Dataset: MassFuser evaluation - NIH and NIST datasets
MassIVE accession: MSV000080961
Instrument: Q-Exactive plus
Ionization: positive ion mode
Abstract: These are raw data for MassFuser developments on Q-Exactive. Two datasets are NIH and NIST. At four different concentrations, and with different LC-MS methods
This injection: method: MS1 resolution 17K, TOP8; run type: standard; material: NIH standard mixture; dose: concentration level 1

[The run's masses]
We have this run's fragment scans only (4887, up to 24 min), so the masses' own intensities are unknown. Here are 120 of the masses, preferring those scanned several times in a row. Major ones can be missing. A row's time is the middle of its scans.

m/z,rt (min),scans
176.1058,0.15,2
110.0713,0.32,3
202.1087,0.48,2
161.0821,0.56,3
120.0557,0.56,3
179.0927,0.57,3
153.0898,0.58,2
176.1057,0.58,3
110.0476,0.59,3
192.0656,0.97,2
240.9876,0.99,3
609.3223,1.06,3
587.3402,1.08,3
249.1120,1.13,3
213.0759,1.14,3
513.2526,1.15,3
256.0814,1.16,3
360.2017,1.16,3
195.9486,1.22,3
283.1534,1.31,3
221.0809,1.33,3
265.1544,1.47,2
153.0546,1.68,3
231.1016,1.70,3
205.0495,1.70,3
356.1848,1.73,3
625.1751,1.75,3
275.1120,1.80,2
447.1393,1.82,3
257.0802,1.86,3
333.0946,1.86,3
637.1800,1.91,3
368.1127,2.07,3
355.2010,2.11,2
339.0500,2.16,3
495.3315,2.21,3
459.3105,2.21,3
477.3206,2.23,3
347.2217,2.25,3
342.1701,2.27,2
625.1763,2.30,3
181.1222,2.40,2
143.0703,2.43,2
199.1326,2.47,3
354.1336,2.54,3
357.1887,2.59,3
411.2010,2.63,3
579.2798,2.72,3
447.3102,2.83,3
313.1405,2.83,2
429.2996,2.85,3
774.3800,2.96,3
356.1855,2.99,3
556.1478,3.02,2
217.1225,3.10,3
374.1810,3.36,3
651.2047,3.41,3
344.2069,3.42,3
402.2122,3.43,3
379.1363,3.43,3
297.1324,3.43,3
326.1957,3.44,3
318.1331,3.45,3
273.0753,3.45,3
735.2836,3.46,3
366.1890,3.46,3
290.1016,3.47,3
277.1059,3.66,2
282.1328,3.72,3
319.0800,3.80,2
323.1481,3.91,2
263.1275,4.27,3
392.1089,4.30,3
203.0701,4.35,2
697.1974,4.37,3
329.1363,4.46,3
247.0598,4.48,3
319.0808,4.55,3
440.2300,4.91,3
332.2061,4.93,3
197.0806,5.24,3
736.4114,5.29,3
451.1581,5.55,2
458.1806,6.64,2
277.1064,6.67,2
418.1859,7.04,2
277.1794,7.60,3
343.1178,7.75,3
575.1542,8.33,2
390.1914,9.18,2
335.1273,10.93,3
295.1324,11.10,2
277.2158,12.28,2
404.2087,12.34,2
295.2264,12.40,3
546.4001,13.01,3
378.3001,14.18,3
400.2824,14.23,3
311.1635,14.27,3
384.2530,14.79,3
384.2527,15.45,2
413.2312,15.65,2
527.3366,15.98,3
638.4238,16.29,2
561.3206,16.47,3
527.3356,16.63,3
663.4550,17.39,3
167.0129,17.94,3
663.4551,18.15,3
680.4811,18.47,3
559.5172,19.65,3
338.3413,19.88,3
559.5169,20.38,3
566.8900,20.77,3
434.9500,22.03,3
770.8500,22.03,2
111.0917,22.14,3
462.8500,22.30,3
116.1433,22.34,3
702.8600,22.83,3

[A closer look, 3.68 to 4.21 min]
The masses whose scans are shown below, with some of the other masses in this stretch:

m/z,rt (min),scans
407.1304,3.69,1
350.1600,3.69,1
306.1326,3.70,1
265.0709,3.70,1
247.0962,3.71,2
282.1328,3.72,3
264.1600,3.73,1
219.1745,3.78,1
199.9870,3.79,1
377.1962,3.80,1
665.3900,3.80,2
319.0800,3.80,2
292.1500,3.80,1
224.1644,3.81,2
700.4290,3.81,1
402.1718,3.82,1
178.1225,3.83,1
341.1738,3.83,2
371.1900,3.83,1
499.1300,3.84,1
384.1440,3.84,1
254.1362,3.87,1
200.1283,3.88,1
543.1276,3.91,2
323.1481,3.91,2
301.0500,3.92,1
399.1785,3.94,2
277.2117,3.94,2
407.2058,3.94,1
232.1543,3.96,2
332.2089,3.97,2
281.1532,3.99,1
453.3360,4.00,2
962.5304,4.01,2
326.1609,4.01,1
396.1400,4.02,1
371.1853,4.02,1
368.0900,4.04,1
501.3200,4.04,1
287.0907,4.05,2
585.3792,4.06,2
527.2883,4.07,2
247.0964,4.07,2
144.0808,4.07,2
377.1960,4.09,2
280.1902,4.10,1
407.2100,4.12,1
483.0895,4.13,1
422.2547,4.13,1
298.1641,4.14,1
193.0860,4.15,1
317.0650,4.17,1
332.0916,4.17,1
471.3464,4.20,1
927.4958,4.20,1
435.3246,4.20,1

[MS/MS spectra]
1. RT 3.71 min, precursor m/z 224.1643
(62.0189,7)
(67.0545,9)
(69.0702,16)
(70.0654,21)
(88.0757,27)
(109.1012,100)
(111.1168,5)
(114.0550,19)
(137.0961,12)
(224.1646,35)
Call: The ion is C13H22NO2+. Estimated probability 0.98.
Peak formulas, by exact mass: m/z 67.0545 C5H7+; m/z 69.0702 C5H9+; m/z 70.0654 C4H8N+; m/z 88.0757 C4H10NO+; m/z 109.1012 C8H13+; m/z 111.1168 C8H15+; m/z 114.0550 C5H8NO2+; m/z 137.0961 C9H13O+ (loss of C4H9NO); m/z 224.1646 precursor

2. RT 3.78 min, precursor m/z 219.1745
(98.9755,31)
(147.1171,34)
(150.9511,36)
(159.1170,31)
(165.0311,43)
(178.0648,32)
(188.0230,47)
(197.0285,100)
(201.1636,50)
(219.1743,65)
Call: The ion is C15H23O+.

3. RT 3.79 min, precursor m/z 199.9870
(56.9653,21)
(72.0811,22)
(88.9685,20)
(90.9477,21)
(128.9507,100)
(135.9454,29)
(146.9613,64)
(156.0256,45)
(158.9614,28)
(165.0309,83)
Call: Reads as inorganic or metal-containing ion. Estimated probability 0.80.

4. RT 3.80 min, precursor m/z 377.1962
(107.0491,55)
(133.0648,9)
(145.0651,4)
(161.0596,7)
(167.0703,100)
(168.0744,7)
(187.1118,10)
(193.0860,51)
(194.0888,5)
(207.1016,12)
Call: Likely Diarylcomosol III, COc1cc(CCC(O)CC(O)CCc2ccc(O)cc2)cc(OC)c1O (C21H28O6, [M+H]+). Estimated probability 0.77.
Peak formulas, by exact mass: m/z 107.0491 C7H7O+ hydroxybenzyl; m/z 133.0648 C9H9O+; m/z 161.0596 C10H9O2+; m/z 167.0703 C9H11O3+; m/z 187.1118 C13H15O+; m/z 193.0860 C11H13O3+; m/z 207.1016 C12H15O3+
Ranked candidates for C21H28O6 [M+H]+: Diarylcomosol III, COc1cc(CCC(O)CC(O)CCc2ccc(O)cc2)cc(OC)c1O: 0.77; none of these: 0.23

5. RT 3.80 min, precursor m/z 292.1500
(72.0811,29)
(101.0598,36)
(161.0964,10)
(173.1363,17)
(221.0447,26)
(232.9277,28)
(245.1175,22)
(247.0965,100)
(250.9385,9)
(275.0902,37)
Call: By mass alone: 101.0598 C5H9O2+, 72.0811 C4H10N+. No formula scored well. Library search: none.

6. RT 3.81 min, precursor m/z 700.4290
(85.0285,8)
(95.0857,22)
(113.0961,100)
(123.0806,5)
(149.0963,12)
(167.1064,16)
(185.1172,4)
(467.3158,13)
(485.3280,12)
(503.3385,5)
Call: C36H62NO12+; most likely C36H58O12 as [M+NH4]+. No structure assigned. Estimated probability 0.99.
Peak formulas, by exact mass: m/z 85.0285 C4H5O2+; m/z 95.0857 C7H11+; m/z 113.0961 C7H13O+; m/z 123.0806 C8H11O+; m/z 149.0963 C10H13O+; m/z 167.1064 C10H15O2+; m/z 185.1172 C10H17O3+; m/z 503.3385 C30H47O6+

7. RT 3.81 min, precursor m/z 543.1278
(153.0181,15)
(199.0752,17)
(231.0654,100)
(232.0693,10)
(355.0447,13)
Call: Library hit: c1(O)cc(O)cc2c1C(c1ccc(O)cc1)C(C1C(=O)Oc3cc(O)cc(O)c3C1c1ccc(O)cc1)C(=O)O2; C30H22O10; [M+H]+.
Peak formulas, by exact mass: m/z 153.0181 C7H5O4+; m/z 199.0752 C13H11O2+; m/z 231.0654 C13H11O4+; m/z 355.0447 C18H11O8+

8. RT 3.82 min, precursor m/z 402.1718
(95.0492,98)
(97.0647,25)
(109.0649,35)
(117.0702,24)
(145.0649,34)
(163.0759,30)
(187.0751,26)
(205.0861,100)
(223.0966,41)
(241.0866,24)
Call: By mass alone: 117.0702 C9H9+, 109.0649 C7H9O+. Candidate ion formulas, none certain: C22H25FNO5+ 0.36; C13H28N3O11+ 0.19. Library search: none.

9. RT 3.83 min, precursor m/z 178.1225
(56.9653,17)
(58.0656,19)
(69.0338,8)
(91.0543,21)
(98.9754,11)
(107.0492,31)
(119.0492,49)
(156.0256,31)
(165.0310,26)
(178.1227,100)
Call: Best ion formula, uncertain: C11H16NO+. Estimated probability 0.85.
Peak formulas, by exact mass: m/z 58.0656 C3H8N+; m/z 69.0338 C4H5O+; m/z 91.0543 C7H7+ (loss of C4H9NO); m/z 107.0492 C7H7O+ (loss of C4H9N); m/z 119.0492 C8H7O+ (loss of C3H9N); m/z 178.1227 precursor
Ranked candidates for C11H16NO [M]+: (2-formylphenyl)methyl-trimethylazanium, C[N+](C)(C)Cc1ccccc1C=O: 0.21; [(E)-2-(4-hydroxyphenyl)ethenyl]-trimethylazanium, C[N+](C)(C)C=Cc1ccc(O)cc1: 0.11; trimethyl(phenacyl)azanium, C[N+](C)(C)CC(=O)c1ccccc1: 0.06; trimethyl-(4-methylbenzoyl)azanium, Cc1ccc(C(=O)[N+](C)(C)C)cc1: 0.03; none of these: 0.59

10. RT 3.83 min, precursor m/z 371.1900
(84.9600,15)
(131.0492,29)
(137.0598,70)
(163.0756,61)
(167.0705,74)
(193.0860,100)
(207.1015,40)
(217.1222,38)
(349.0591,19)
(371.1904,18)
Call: Candidate ion formulas, none certain: C15H31O10+ 0.26; C19H31O5S+ 0.13. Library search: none.

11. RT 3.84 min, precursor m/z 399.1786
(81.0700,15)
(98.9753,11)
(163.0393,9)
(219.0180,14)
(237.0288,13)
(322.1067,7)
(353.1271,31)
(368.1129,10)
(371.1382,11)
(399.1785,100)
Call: The ion is C21H28NaO6+. Another ion of the same compound would help confirm this.

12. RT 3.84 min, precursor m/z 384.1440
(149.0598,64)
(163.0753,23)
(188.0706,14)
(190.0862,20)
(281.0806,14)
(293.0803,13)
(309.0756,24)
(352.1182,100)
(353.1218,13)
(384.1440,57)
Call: C21H22NO6+; most likely C21H21NO6 as [M+H]+. No structure assigned. Estimated probability 0.99.
Peak formulas, by exact mass: m/z 149.0598 C9H9O2+; m/z 163.0753 C10H11O2+; m/z 188.0706 C11H10NO2+; m/z 190.0862 C11H12NO2+; m/z 281.0806 C17H13O4+; m/z 293.0803 C18H13O4+ (loss of C3H9NO2); m/z 309.0756 C18H13O5+ (loss of C3H9NO); m/z 352.1182 C20H18NO5+ (loss of CH4O); m/z 384.1440 precursor
Ranked candidates for C21H21NO6 [M+H]+: COC1OC(C2c3cc4c(cc3CCN2C)OCO4)c2ccc3c(c21)OCO3: 0.11; COC1OC2(Cc3ccc4c(c31)OCO4)c1cc3c(cc1CCN2C)OCO3: 0.09; Rhoeadine, COC1OC2c3cc4c(cc3CCN(C)C2c2ccc3c(c21)OCO3)OCO4: 0.07; none of these: 0.73

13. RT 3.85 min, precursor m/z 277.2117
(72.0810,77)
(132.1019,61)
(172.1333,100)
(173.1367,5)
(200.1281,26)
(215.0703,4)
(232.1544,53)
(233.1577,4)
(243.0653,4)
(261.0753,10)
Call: Best ion formula, uncertain: C13H29N2O4+. Estimated probability 0.88. Likely class: Carboxylic acids and derivatives.
Peak formulas, by exact mass: m/z 72.0810 C4H10N+; m/z 132.1019 C6H14NO2+; m/z 172.1333 C9H18NO2+; m/z 200.1281 C10H18NO3+; m/z 232.1544 C11H22NO4+ (loss of C2H7N)

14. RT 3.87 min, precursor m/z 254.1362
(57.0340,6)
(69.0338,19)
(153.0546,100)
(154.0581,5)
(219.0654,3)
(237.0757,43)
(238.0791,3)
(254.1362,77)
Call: C11H21NNaO4+; most likely C11H21NO4 as [M+Na]+. No structure assigned. Estimated probability 0.92. Likely class: Carboxylic acids and derivatives. Another ion of the same compound would help confirm this.
Peak formulas, by exact mass: m/z 57.0340 C3H5O+; m/z 69.0338 C4H5O+; m/z 153.0546 C8H9O3+; m/z 254.1362 precursor

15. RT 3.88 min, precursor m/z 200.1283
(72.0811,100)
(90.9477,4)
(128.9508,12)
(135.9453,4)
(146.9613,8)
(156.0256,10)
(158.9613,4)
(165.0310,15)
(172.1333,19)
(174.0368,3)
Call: The ion is C10H18NO3+. Estimated probability 0.99. Likely class: Carboxylic acids and derivatives.
Peak formulas, by exact mass: m/z 72.0811 C4H10N+; m/z 172.1333 C9H18NO2+ (loss of CO)

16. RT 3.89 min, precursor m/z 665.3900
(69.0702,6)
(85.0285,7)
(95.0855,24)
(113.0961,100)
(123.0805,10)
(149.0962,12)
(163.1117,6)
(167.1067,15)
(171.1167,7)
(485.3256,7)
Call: Elutes with scan 6, and the two masses fit one molecule, C36H58O12, as [M+NH4]+ there and [M+H-H2O]+ here. That would make the ion C36H57O11+.
Peak formulas, by exact mass: m/z 69.0702 C5H9+; m/z 85.0285 C4H5O2+; m/z 95.0855 C7H11+; m/z 113.0961 C7H13O+; m/z 123.0805 C8H11O+; m/z 149.0962 C10H13O+; m/z 163.1117 C11H15O+; m/z 167.1067 C10H15O2+; m/z 171.1167 C13H15+; m/z 485.3256 C30H45O5+

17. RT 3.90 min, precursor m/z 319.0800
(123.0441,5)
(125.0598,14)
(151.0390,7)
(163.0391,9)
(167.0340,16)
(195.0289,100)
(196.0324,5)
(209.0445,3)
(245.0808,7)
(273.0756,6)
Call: C16H15O7+; most likely C16H14O7 as [M+H]+. No structure assigned. Estimated probability 1.00.
Peak formulas, by exact mass: m/z 123.0441 C7H7O2+; m/z 125.0598 C7H9O2+; m/z 151.0390 C8H7O3+; m/z 163.0391 C9H7O3+; m/z 167.0340 C8H7O4+; m/z 195.0289 C9H7O5+; m/z 245.0808 C14H13O4+ (loss of C2H2O3); m/z 273.0756 C15H13O5+ (loss of CH2O2)

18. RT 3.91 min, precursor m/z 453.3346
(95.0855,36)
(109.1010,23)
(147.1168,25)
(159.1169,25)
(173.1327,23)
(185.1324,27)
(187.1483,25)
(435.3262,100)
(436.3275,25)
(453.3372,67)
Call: The ion is C30H45O3+. Estimated probability 1.00.
Peak formulas, by exact mass: m/z 95.0855 C7H11+; m/z 109.1010 C8H13+; m/z 147.1168 C11H15+; m/z 159.1169 C12H15+; m/z 173.1327 C13H17+; m/z 185.1324 C14H17+; m/z 187.1483 C14H19+; m/z 435.3262 C30H43O2+ (loss of H2O); m/z 453.3372 precursor

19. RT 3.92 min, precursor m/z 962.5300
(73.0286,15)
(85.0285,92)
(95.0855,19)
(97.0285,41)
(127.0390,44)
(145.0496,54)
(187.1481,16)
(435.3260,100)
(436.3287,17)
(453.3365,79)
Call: Level 2: C47H76O19 | [M+NH4]+ | CC(=CCCC(C)C1CC(O)C2(C)C3CCC4C(C)(C)C(OC5OC(COC6OCC(O)C(O)C6O)C(O)C(O)C5O)CCC45CC35CC(O)C12C)C(=O)OC1OC(CO)C(O)C(O)C1O Regioisomers cannot be ruled out by MS2. Compound class: Steroids and steroid derivatives.
Peak formulas, by exact mass: m/z 73.0286 C3H5O2+; m/z 85.0285 C4H5O2+; m/z 95.0855 C7H11+; m/z 97.0285 C5H5O2+; m/z 127.0390 C6H7O3+; m/z 145.0496 C6H9O4+; m/z 187.1481 C14H19+; m/z 435.3260 C30H43O2+; m/z 453.3365 C30H45O3+

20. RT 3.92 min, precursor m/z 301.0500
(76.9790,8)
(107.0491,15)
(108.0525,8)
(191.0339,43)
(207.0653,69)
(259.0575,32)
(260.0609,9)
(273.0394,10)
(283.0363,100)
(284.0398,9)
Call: Reads as metal adduct ion. Estimated probability 0.51.

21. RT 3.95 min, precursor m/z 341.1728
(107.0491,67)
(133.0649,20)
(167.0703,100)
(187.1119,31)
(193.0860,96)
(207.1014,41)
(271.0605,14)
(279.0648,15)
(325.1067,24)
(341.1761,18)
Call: Comes out with scan 4, and together they fit one molecule, C21H28O6, as [M+H]+ there and [M+H-2H2O]+ here. So this ion is probably C21H25O4+.
Peak formulas, by exact mass: m/z 107.0491 C7H7O+; m/z 133.0649 C9H9O+; m/z 167.0703 C9H11O3+; m/z 187.1119 C13H15O+; m/z 193.0860 C11H13O3+; m/z 207.1014 C12H15O3+; m/z 341.1761 precursor

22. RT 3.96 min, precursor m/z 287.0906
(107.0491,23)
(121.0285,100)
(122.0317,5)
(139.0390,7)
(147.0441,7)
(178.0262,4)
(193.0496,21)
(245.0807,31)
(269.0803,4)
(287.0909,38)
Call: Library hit: licochalcone B; C16H14O5; [M+H]+; COc1c(C=CC(=O)c2ccc(O)cc2)ccc(O)c1O. Class: Phenylpropanoids and polyketides > Linear 1,3-diarylpropanoids.
Peak formulas, by exact mass: m/z 107.0491 C7H7O+; m/z 121.0285 C7H5O2+; m/z 139.0390 C7H7O3+; m/z 147.0441 C9H7O2+ coumaroyl acylium; m/z 193.0496 C10H9O4+ (loss of C6H6O); m/z 245.0807 C14H13O4+ (loss of C2H2O); m/z 269.0803 C16H13O4+ (loss of H2O); m/z 287.0909 precursor

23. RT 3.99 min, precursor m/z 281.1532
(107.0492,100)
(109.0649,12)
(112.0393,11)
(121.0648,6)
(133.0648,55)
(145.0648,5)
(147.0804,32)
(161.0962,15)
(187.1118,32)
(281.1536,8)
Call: The ion is C19H21O2+. Estimated probability 0.98.
Peak formulas, by exact mass: m/z 107.0492 C7H7O+; m/z 109.0649 C7H9O+; m/z 121.0648 C8H9O+; m/z 133.0648 C9H9O+; m/z 145.0648 C10H9O+; m/z 147.0804 C10H11O+; m/z 161.0962 C11H13O+; m/z 187.1118 C13H15O+ (loss of C6H6O); m/z 281.1536 precursor

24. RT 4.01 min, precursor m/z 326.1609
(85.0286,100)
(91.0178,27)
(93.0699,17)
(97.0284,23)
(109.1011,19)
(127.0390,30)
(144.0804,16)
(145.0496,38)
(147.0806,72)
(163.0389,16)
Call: C16H24NO6+; most likely C16H20O6 as [M+NH4]+. No structure assigned. Estimated probability 0.96.
Peak formulas, by exact mass: m/z 85.0286 C4H5O2+; m/z 93.0699 C7H9+; m/z 97.0284 C5H5O2+; m/z 109.1011 C8H13+; m/z 127.0390 C6H7O3+; m/z 145.0496 C6H9O4+; m/z 147.0806 C10H11O+; m/z 163.0389 C9H7O3+
Ranked candidates for C16H20O6 [M+NH4]+: 4,6,8-Decatriynyl beta-glucopyranoside, CC#CC#CC#CCCCOC1OC(CO)C(O)C(O)C1O: 0.46; none of these: 0.54

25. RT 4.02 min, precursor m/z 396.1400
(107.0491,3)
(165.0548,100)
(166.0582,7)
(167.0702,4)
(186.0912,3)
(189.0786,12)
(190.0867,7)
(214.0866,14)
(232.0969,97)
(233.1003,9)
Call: Candidate ion formulas, none certain: C17H22N3O8+ 0.79. The first would be C17H21N3O8 as [M+H]+. Assuming C17H22N3O8+: assigned ions: 232.0969 C13H14NO3+, 214.0866 C13H12NO2+, 190.0867 C11H12NO2+, 167.0702 C9H11O3+, 165.0548 C9H9O3+. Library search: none.

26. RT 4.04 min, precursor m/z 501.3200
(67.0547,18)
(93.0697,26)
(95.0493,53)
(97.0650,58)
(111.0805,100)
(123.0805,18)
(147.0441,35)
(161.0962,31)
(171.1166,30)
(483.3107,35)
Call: Tentatively Cucurbitacin F, CC(C)(O)C=CC(=O)C(C)(O)C1C(O)CC2(C)C3CC=C4C(CC(O)C(O)C4(C)C)C3(C)C(=O)CC12C or a related isomer (C30H46O7, [M+H-H2O]+). Estimated probability 0.50. Likely class: Steroids and steroid derivatives.
Peak formulas, by exact mass: m/z 67.0547 C5H7+; m/z 93.0697 C7H9+; m/z 95.0493 C6H7O+; m/z 97.0650 C6H9O+; m/z 111.0805 C7H11O+; m/z 123.0805 C8H11O+; m/z 147.0441 C9H7O2+; m/z 161.0962 C11H13O+; m/z 171.1166 C13H15+; m/z 483.3107 C30H43O5+ (loss of H2O)
Ranked candidates: Cucurbitacin F, CC(C)(O)C=CC(=O)C(C)(O)C1C(O)CC2(C)C3CC=C4C(CC(O)C(O)C4(C)C)C3(C)C(=O)CC12C as [M+H-H2O]+: 0.43; CC(C)C=CC(=O)C(C)(O)C1C(O)CC2(C)C3CC=C4C(CC(O)C(=O)C4(C)C)C3(C)C(=O)CC12C as [M+H]+: 0.07; CC(C)(O)C=CC(=O)C(C)(O)C1C(O)CC2(C)C3CC=C4C(CCC(O)C4(C)C)C3(CO)C(=O)CC12C as [M+H-H2O]+: 0.06; 11-Deoxocucurbitacin I, CC(C)(O)C=CC(=O)C(C)(O)C1C(O)CC2(C)C3CC=C4C(C=C(O)C(=O)C4(C)C)C3(C)CCC12C as [M+H]+: 0.05; CC(C)(O)C=CC(=O)C(C)(O)C1C(O)CC2(C)C3CC=C4C(C=CC(O)C4(C)C)C3(C)C(=O)CC12C as [M+H]+ (in silico): 0.03; none of these: 0.36

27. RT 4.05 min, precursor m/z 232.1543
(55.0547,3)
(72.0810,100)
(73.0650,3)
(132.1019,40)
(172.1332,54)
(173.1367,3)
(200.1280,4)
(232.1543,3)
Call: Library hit: methyl 2-[(2-hydroxy-3-methylbutanoyl)amino]-3-methylbutanoate [IIN-based: Match]; C11H21NO4; [M+H]+; COC(=O)C(NC(=O)C(O)C(C)C)C(C)C.
Peak formulas, by exact mass: m/z 55.0547 C4H7+; m/z 72.0810 C4H10N+ valine immonium; m/z 73.0650 C4H9O+; m/z 132.1019 C6H14NO2+; m/z 172.1332 C9H18NO2+ (loss of C2H4O2); m/z 200.1280 C10H18NO3+ (loss of CH4O); m/z 232.1543 precursor

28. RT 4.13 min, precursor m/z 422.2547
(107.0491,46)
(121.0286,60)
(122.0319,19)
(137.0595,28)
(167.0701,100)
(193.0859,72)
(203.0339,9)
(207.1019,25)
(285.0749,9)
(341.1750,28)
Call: C23H36NO6+; most likely C23H32O6 as [M+NH4]+. No structure assigned. Estimated probability 0.94. Likely class: Diarylheptanoids.
Peak formulas, by exact mass: m/z 107.0491 C7H7O+; m/z 121.0286 C7H5O2+; m/z 137.0595 C8H9O2+; m/z 167.0701 C9H11O3+; m/z 193.0859 C11H13O3+; m/z 203.0339 C11H7O4+; m/z 207.1019 C12H15O3+; m/z 341.1750 C21H25O4+

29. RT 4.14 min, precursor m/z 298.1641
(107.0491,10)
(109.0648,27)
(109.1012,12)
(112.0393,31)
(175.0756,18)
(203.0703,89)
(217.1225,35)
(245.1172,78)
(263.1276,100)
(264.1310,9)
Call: The ion is C15H24NO5+. Estimated probability 1.00. Likely class: Prenol lipids.
Peak formulas, by exact mass: m/z 107.0491 C7H7O+; m/z 109.0648 C7H9O+; m/z 109.1012 C8H13+; m/z 203.0703 C12H11O3+; m/z 217.1225 C14H17O2+; m/z 245.1172 C15H17O3+ (loss of 2 H2O + NH3); m/z 263.1276 C15H19O4+ (loss of H2O + NH3)

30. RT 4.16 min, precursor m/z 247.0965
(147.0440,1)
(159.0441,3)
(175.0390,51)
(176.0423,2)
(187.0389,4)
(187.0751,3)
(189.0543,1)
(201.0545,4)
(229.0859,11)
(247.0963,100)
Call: C14H15O4+; most likely C14H14O4 as [M+H]+. No structure assigned. Estimated probability 0.99. Likely class: Coumarins and derivatives.
Peak formulas, by exact mass: m/z 159.0441 C10H7O2+ (loss of C4H8O2); m/z 175.0390 C10H7O3+ (loss of C4H8O); m/z 187.0389 C11H7O3+ (loss of C3H8O); m/z 187.0751 C12H11O2+ (loss of C2H4O2); m/z 201.0545 C12H9O3+ (loss of C2H6O); m/z 229.0859 C14H13O3+ (loss of H2O); m/z 247.0963 precursor
Ranked candidates for C14H14O4 [M+H]+: CC1(C)Oc2ccc3ccc(=O)oc3c2CC1O: 0.28; columbianetin, CC(C)(O)C1Cc2c(ccc3ccc(=O)oc23)O1: 0.14; CC1(CO)CCc2c(ccc3ccc(=O)oc23)O1: 0.11; CC(CO)C1Cc2c(ccc3ccc(=O)oc23)O1 (in silico): 0.08; CC1(C)OC1Cc1c(O)ccc2ccc(=O)oc12: 0.03; none of these: 0.36

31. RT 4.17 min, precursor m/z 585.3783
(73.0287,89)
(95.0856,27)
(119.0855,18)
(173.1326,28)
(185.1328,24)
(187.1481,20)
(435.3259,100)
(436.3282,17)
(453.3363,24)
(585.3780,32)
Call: The ion is C35H53O7+. Estimated probability 0.97.
Peak formulas, by exact mass: m/z 73.0287 C3H5O2+; m/z 95.0856 C7H11+; m/z 119.0855 C9H11+; m/z 173.1326 C13H17+; m/z 185.1328 C14H17+; m/z 187.1481 C14H19+; m/z 435.3259 C30H43O2+; m/z 453.3363 C30H45O3+; m/z 585.3780 precursor

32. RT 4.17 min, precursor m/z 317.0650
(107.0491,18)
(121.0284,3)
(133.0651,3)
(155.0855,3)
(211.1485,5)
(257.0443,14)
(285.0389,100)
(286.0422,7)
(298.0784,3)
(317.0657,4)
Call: The ion is C16H13O7+. Estimated probability 1.00. Likely class: Benzopyrans.
Peak formulas, by exact mass: m/z 107.0491 C7H7O+; m/z 257.0443 C14H9O5+ (loss of C2H4O2); m/z 285.0389 C15H9O6+ (loss of CH4O); m/z 317.0657 precursor

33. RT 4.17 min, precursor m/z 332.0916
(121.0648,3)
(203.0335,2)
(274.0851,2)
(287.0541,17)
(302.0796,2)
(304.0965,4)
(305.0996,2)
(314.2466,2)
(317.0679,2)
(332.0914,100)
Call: Best ion formula, uncertain: C20H14NO4+.

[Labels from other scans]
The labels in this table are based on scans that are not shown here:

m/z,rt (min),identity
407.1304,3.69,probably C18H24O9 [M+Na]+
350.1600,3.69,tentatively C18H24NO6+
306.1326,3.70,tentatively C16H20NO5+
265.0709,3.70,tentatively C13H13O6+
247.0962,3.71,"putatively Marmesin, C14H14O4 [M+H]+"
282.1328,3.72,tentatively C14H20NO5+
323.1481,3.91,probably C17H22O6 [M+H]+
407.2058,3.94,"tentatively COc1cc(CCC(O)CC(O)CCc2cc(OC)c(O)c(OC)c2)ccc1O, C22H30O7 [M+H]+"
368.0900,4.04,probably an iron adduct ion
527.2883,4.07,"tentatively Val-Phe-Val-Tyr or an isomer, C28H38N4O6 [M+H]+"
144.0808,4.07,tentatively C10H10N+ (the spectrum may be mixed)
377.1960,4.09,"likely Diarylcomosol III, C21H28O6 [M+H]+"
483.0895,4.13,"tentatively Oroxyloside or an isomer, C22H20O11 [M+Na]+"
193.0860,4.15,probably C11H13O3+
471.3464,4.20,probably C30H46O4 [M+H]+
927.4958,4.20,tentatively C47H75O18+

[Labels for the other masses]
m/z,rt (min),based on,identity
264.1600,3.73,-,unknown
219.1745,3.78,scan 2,probably C15H23O+
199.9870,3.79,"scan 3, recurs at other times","probably an inorganic or metal-containing ion (perhaps background, or a peak's tail)"
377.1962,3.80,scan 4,"likely Diarylcomosol III, C21H28O6 [M+H]+"
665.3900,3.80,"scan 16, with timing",probably [M+H-H2O]+ of the molecule that gives 700.4290 (C36H58O12)
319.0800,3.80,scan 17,probably C16H14O7 [M+H]+
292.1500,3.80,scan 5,unknown
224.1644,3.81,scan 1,C13H22NO2+
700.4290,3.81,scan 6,probably C36H58O12 [M+NH4]+
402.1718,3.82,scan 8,unknown
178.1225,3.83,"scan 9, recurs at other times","tentatively C11H16NO+ (perhaps background, or a peak's tail)"
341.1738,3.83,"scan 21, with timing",probably [M+H-2H2O]+ of the molecule that gives 377.1962 (likely Diarylcomosol III)
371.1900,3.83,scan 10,unknown
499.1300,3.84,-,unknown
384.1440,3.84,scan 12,probably C21H21NO6 [M+H]+
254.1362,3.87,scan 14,probably C11H21NO4 [M+Na]+
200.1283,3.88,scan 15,C10H18NO3+
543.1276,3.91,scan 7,"putatively O=C1Oc2cc(O)cc(O)c2C(c2ccc(O)cc2)C1C1C(=O)Oc2cc(O)cc(O)c2C1c1ccc(O)cc1, C30H22O10 [M+H]+"
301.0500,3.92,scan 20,probably a metal adduct ion
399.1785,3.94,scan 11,probably C21H28NaO6+
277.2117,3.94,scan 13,tentatively C13H29N2O4+
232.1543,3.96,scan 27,"putatively methyl 2-[(2-hydroxy-3-methylbutanoyl)amino]-3-methylbutanoate [IIN-based: Match], C11H21NO4 [M+H]+"
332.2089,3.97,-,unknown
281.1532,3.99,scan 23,C19H21O2+
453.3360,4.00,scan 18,C30H45O3+
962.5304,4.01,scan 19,"putatively CC(=CCCC(C)C1CC(O)C2(C)C3CCC4C(C)(C)C(OC5OC(COC6OCC(O)C(O)C6O)C(O)C(O)C5O)CCC45CC35CC(O)C12C)C(=O)OC1OC(CO)C(O)C(O)C1O or an isomer, C47H76O19 [M+NH4]+"
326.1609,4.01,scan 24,probably C16H20O6 [M+NH4]+
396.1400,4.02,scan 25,unknown
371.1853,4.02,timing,probably [M+H-2H2O]+ of the molecule that gives 407.2058 (C22H30O7)
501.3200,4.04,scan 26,"tentatively Cucurbitacin F or an isomer, C30H46O7 [M+H-H2O]+"
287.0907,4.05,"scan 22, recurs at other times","putatively licochalcone B, C16H14O5 [M+H]+ (perhaps background, or a peak's tail)"
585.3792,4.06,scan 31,C35H53O7+
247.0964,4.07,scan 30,probably C14H14O4 [M+H]+
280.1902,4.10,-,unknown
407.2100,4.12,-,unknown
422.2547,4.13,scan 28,probably C23H32O6 [M+NH4]+
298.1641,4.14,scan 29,C15H24NO5+
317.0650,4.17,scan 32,C16H13O7+
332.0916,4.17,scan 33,tentatively C20H14NO4+
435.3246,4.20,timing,probably [M+H-2H2O]+ of the molecule that gives 471.3464 (C30H46O4)

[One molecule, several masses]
- At 3.80 min, 2 masses probably come from one molecule, likely Diarylcomosol III (C21H28O6): 377.1962 [M+H]+ and 341.1738 [M+H-2H2O]+.
- At 3.81 min, 2 masses probably come from one molecule, C36H58O12: 700.4290 [M+NH4]+ and 665.3900 [M+H-H2O]+.
- At 3.94 min, 2 masses probably come from one molecule, tentatively COc1cc(CCC(O)CC(O)CCc2cc(OC)c(O)c(OC)c2)ccc1O (C22H30O7): 407.2058 [M+H]+ and 371.1853 [M+H-2H2O]+.
- At 4.20 min, 2 masses probably come from one molecule, C30H46O4: 471.3464 [M+H]+ and 435.3246 [M+H-2H2O]+.